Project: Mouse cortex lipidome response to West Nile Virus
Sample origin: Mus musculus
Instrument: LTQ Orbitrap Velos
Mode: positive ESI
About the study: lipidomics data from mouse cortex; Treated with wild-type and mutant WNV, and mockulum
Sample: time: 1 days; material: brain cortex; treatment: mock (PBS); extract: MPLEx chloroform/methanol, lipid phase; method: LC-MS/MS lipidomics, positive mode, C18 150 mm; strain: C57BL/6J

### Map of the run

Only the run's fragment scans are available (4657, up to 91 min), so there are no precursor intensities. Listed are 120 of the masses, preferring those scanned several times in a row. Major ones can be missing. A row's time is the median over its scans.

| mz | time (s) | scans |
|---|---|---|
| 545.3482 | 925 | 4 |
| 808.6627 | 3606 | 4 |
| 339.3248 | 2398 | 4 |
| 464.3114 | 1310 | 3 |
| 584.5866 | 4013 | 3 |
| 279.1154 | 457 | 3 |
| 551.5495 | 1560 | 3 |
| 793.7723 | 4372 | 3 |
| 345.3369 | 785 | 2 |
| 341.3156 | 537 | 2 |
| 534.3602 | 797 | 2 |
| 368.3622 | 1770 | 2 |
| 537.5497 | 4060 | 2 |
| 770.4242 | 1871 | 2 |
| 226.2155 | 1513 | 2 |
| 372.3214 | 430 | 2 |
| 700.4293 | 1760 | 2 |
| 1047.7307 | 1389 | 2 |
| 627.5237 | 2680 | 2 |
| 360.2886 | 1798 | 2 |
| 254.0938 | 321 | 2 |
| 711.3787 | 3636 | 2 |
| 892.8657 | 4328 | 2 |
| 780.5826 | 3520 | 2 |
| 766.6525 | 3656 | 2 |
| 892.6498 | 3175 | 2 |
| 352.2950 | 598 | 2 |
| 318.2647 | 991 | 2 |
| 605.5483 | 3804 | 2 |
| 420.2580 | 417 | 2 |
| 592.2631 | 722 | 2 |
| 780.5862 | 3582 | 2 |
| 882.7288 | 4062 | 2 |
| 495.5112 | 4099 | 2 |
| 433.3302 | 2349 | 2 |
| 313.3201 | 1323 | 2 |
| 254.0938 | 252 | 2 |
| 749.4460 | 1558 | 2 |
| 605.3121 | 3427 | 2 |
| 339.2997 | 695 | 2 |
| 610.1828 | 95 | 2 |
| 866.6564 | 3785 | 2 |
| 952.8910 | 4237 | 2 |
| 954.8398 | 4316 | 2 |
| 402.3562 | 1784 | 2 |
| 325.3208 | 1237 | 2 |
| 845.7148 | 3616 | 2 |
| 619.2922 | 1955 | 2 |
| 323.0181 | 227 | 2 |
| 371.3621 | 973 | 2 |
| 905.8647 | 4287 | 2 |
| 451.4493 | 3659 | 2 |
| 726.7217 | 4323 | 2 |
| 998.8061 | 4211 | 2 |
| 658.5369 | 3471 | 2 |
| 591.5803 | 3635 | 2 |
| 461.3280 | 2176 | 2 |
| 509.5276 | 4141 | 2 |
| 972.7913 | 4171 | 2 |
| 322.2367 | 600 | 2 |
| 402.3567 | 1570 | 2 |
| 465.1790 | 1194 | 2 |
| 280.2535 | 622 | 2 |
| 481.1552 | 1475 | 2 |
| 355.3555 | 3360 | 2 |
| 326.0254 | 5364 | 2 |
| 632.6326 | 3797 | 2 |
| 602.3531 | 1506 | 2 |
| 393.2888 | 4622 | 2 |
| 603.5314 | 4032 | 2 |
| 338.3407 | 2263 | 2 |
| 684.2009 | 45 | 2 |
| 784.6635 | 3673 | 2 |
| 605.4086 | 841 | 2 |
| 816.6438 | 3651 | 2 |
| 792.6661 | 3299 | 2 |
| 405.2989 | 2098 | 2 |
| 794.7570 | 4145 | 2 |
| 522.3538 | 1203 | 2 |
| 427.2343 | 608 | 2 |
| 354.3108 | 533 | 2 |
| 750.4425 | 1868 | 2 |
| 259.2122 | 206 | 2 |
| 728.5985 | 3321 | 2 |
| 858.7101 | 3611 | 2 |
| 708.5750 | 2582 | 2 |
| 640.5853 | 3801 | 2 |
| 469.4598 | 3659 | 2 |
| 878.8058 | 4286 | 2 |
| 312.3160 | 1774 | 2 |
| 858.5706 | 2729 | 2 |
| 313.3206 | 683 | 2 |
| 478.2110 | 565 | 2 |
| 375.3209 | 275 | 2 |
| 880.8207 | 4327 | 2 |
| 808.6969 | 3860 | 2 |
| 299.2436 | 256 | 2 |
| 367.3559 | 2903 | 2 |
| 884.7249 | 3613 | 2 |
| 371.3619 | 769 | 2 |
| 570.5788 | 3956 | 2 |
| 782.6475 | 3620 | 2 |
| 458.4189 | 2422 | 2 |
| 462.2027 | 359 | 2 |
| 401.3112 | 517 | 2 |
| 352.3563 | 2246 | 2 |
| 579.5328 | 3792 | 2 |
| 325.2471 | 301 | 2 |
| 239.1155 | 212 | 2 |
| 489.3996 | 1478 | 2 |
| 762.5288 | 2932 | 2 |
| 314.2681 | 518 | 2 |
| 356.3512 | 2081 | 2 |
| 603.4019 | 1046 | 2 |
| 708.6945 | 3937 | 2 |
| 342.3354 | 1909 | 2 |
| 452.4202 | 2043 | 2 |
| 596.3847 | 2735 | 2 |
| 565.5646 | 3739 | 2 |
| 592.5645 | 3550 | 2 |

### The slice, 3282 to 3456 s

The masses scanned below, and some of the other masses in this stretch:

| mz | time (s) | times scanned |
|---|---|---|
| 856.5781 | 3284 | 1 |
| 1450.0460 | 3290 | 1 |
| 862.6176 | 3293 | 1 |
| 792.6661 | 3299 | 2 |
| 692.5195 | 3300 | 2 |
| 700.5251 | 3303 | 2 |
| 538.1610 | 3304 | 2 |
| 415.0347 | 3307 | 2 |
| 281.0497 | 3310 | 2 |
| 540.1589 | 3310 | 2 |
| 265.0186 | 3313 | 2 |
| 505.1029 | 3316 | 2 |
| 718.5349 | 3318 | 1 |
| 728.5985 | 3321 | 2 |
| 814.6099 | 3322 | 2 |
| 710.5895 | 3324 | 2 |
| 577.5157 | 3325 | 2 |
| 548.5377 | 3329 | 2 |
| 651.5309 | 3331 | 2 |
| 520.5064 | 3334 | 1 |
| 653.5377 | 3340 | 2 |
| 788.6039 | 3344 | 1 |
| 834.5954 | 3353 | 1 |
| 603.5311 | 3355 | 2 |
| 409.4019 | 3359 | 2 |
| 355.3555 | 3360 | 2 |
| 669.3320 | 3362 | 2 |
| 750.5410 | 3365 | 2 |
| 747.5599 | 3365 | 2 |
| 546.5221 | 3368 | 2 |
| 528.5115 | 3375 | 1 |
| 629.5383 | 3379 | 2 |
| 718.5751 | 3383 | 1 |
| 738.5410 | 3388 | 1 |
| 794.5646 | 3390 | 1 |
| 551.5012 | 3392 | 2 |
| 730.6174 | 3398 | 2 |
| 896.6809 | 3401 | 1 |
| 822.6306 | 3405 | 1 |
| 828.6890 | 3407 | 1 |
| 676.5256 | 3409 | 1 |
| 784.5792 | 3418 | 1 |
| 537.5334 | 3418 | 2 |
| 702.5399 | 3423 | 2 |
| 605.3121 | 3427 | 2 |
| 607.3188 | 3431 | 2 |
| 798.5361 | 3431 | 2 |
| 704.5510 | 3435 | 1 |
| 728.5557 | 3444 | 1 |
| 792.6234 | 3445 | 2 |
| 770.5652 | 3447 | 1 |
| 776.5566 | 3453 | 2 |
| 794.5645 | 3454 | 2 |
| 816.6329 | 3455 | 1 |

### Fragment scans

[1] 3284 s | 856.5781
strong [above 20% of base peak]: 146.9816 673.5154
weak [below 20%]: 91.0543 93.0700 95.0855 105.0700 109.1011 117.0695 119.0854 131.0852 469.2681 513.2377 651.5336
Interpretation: Tentatively the lipid PC 40:6 (C48H84NO8P, [M+Na]+). This scan alone may not settle the call. Confidence 0.56.
Peak formulas, by exact mass:
91.0543: C7H7+
95.0855: C7H11+
146.9816: C2H5NaO4P+
513.2377: C27H39NaO6P+

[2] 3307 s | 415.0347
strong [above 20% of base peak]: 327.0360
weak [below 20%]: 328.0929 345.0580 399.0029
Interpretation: Likely inorganic or metal-containing ion. This scan alone may not settle the call. Confidence 0.78.

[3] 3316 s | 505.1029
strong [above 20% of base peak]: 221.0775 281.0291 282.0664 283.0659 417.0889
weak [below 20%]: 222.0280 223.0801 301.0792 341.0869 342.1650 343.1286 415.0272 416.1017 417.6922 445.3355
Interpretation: Likely siloxane background ion. This scan alone may not settle the call. Confidence 0.93.

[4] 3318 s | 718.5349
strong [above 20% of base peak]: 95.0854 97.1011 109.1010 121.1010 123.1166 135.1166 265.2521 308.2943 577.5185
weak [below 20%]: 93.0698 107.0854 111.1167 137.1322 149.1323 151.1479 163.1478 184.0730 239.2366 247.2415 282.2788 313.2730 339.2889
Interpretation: Composition C39H77NO8P+; not identified further. Confidence 0.99. Class: Glycerophospholipids.
Peak formulas, by exact mass:
93.0698: C7H9+
95.0854: C7H11+
97.1011: C7H13+
107.0854: C8H11+
109.1010: C8H13+
111.1167: C8H15+
121.1010: C9H13+
123.1166: C9H15+
135.1166: C10H15+
137.1322: C10H17+
149.1323: C11H17+
151.1479: C11H19+
163.1478: C12H19+
184.0730: C5H15NO4P+
239.2366: C16H31O+
247.2415: C18H31+
265.2521: C18H33O+
282.2788: C18H36NO+
308.2943: C20H38NO+
313.2730: C19H37O3+
339.2889: C21H39O3+
577.5185: C37H69O4+

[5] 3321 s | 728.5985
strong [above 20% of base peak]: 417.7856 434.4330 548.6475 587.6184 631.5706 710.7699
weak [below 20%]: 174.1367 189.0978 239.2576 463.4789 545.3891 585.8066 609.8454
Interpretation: Best ion formula, uncertain: C42H82NO8+. This scan alone may not settle the call.

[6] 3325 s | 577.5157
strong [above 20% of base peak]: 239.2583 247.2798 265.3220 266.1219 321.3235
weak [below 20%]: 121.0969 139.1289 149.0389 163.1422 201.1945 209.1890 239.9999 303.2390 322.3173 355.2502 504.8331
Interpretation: Composition C37H69O4+; not identified further. This scan alone may not settle the call.

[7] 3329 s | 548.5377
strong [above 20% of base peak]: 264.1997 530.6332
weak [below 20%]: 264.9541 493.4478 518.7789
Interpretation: Likely inorganic or metal-containing ion. Confidence 0.65.

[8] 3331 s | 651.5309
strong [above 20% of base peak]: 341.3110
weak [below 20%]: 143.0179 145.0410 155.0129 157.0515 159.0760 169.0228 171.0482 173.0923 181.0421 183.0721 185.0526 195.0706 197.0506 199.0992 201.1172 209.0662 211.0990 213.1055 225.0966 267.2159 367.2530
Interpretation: Composition C43H71O4+; not identified further. This scan alone may not settle the call. Much of the strong signal is not assigned to this ion.

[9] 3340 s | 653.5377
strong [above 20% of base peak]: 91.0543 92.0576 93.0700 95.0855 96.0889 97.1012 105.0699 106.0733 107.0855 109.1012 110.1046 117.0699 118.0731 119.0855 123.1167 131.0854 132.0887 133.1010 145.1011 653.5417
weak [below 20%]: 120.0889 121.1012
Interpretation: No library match. No formula scored well. By mass alone: 145.1011 C11H13+, 133.1010 C10H13+, 131.0854 C10H11+, 123.1167 C9H15+, 121.1012 C9H13+, 119.0855 C9H11+, 117.0699 C9H9+, 109.1012 C8H13+, 107.0855 C8H11+, 105.0699 C8H9+, 97.1012 C7H13+, 95.0855 C7H11+, 93.0700 C7H9+, 91.0543 C7H7+.

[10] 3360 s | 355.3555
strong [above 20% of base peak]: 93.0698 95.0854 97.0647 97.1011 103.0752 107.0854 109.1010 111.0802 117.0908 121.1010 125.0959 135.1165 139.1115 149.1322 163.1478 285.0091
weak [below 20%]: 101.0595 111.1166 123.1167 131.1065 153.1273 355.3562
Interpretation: Composition C23H47O2+; not identified further. Confidence 0.99.
Peak formulas, by exact mass:
93.0698: C7H9+
95.0854: C7H11+
97.0647: C6H9O+
97.1011: C7H13+
101.0595: C5H9O2+
103.0752: C5H11O2+
107.0854: C8H11+
109.1010: C8H13+
111.0802: C7H11O+
111.1166: C8H15+
117.0908: C6H13O2+
121.1010: C9H13+
123.1167: C9H15+
125.0959: C8H13O+
131.1065: C7H15O2+
135.1165: C10H15+
139.1115: C9H15O+
149.1322: C11H17+
153.1273: C10H17O+
163.1478: C12H19+
355.3562: C23H47O2+ (precursor)

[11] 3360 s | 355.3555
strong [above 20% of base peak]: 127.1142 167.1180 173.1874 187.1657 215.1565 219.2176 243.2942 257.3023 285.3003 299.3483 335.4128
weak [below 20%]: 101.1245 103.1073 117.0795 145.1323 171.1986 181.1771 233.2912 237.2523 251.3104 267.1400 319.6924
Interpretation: Composition C23H47O2+; not identified further. This scan alone may not settle the call. Much of the strong signal is not assigned to this ion.

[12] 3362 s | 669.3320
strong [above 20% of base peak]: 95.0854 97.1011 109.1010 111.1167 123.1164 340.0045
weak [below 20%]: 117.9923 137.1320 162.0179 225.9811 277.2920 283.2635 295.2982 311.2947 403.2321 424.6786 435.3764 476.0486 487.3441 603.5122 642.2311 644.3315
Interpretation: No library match. No formula scored well. By mass alone: 137.1320 C10H17+, 123.1164 C9H15+, 111.1167 C8H15+, 109.1010 C8H13+, 97.1011 C7H13+, 95.0854 C7H11+.

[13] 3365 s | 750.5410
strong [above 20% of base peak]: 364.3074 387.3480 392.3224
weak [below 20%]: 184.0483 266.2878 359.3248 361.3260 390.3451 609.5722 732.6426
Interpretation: Best ion formula, uncertain: C43H77NO7P+. This scan alone may not settle the call.

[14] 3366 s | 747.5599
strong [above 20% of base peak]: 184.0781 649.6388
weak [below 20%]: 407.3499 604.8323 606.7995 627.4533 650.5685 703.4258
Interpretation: Best ion formula, uncertain: C40H80N2O8P+. This scan alone may not settle the call. Much of the strong signal is not assigned to this ion.

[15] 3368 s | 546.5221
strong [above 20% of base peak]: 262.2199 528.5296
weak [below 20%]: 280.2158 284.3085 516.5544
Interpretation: Composition C36H68NO2+; not identified further. This scan alone may not settle the call. Much of the strong signal is not assigned to this ion.

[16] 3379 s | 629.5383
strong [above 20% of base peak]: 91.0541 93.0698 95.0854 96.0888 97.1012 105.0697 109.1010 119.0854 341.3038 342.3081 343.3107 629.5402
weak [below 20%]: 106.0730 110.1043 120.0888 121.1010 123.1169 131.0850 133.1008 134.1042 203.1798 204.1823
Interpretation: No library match. No formula scored well. By mass alone: 133.1008 C10H13+, 131.0850 C10H11+, 123.1169 C9H15+, 121.1010 C9H13+, 119.0854 C9H11+, 109.1010 C8H13+, 105.0697 C8H9+, 97.1012 C7H13+, 95.0854 C7H11+, 93.0698 C7H9+, 91.0541 C7H7+.

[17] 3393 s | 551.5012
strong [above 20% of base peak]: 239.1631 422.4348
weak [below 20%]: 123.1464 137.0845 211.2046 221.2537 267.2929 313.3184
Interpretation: Best ion formula, uncertain: C35H67O4+. This scan alone may not settle the call.

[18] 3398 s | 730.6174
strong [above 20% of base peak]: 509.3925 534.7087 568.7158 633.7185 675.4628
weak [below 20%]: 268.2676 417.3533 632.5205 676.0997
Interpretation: Composition C42H84NO8+; not identified further. This scan alone may not settle the call.

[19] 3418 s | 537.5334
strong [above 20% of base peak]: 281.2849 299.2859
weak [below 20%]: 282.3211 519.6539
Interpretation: Best ion formula, uncertain: C34H69N2O2+.

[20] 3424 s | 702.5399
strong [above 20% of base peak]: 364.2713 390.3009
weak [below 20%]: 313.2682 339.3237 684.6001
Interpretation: Composition C39H77NO7P+; not identified further. This scan alone may not settle the call.

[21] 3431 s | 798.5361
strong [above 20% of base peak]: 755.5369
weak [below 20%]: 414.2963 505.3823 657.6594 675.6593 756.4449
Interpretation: Tentatively the lipid PE O-40:7 (C45H78NO7P, [M+Na]+). This scan alone may not settle the call. Confidence 0.69.
Peak formulas, by exact mass:
755.5369: C44H77NaO6P+ (loss of HNCO)

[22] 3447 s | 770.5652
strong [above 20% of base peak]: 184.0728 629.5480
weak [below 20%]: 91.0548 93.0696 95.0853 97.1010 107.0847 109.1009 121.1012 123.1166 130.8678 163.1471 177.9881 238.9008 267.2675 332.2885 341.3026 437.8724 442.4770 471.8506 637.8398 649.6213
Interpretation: Composition C43H81NO8P+; not identified further. Confidence 1.00.
Peak formulas, by exact mass:
91.0548: C7H7+
93.0696: C7H9+
95.0853: C7H11+
97.1010: C7H13+
107.0847: C8H11+
109.1009: C8H13+
121.1012: C9H13+
123.1166: C9H15+
163.1471: C12H19+
184.0728: C5H15NO4P+
267.2675: C18H35O+
629.5480: C41H73O4+

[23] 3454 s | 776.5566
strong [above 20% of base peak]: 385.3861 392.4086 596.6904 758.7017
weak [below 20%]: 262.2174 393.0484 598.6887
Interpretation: Best ion formula, uncertain: C45H79NO7P+. Much of the strong signal is not assigned to this ion.

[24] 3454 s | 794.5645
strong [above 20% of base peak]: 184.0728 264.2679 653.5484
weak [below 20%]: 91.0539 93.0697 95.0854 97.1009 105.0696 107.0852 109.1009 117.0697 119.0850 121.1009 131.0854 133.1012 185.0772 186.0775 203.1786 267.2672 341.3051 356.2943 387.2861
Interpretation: Composition C45H81NO8P+; not identified further. Confidence 1.00.
Peak formulas, by exact mass:
91.0539: C7H7+
93.0697: C7H9+
95.0854: C7H11+
97.1009: C7H13+
105.0696: C8H9+
107.0852: C8H11+
109.1009: C8H13+
119.0850: C9H11+
131.0854: C10H11+
133.1012: C10H13+
184.0728: C5H15NO4P+
203.1786: C15H23+
264.2679: C18H34N+
267.2672: C18H35O+
341.3051: C21H41O3+
356.2943: C24H38NO+
653.5484: C43H73O4+

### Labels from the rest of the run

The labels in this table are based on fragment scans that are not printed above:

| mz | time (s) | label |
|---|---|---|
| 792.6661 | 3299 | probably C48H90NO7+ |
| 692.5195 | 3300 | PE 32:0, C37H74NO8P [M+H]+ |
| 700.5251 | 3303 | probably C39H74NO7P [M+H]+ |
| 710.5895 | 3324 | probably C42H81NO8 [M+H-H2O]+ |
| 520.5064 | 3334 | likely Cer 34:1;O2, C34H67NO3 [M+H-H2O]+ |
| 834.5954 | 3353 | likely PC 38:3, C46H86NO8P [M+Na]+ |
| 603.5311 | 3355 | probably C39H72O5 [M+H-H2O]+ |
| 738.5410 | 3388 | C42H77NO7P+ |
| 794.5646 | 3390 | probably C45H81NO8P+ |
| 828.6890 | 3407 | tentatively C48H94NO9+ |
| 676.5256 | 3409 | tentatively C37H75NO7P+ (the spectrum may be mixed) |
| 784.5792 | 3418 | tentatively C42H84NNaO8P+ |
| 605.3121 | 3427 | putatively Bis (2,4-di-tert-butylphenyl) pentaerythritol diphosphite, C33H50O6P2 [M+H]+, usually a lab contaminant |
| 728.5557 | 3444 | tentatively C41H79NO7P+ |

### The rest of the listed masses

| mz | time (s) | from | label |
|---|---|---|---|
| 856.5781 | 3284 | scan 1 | tentatively PC 40:6, C48H84NO8P [M+Na]+ |
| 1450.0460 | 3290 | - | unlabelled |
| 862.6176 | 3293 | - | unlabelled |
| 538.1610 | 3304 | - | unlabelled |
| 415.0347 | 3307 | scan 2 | probably an inorganic or metal-containing ion |
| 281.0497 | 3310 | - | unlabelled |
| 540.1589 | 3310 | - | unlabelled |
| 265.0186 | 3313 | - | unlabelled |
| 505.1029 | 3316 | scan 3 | probably a siloxane background ion |
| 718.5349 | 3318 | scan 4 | C39H77NO8P+ |
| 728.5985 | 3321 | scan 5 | tentatively C42H82NO8+ |
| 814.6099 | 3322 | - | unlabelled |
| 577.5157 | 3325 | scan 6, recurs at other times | probably C37H69O4+ (perhaps background, or a peak's tail) |
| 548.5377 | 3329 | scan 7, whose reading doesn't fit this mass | unlabelled |
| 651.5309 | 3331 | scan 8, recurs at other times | probably C43H71O4+ (the spectrum may be mixed) (perhaps background, or a peak's tail) |
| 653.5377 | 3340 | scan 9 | unlabelled |
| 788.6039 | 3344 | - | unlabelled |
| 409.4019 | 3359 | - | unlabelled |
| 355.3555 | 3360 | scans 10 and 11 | C23H47O2+ |
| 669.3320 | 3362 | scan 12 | unlabelled |
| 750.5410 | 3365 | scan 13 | tentatively C43H77NO7P+ |
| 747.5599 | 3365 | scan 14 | tentatively C40H80N2O8P+ (the spectrum may be mixed) |
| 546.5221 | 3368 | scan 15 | probably C36H68NO2+ (the spectrum may be mixed) |
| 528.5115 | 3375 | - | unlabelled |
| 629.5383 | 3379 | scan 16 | unlabelled |
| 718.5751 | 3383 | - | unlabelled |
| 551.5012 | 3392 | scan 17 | tentatively C35H67O4+ |
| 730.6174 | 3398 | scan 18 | probably C42H84NO8+ |
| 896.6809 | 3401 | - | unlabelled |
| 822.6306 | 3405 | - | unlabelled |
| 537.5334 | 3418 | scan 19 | tentatively C34H69N2O2+ |
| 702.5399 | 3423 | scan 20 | probably C39H77NO7P+ |
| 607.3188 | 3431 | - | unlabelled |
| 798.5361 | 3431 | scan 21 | tentatively PE O-40:7, C45H78NO7P [M+Na]+ |
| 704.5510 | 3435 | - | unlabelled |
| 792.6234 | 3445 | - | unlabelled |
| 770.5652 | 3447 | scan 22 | C43H81NO8P+ |
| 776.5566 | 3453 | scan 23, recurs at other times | tentatively C45H79NO7P+ (the spectrum may be mixed) (perhaps background, or a peak's tail) |
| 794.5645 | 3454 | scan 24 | C45H81NO8P+ |
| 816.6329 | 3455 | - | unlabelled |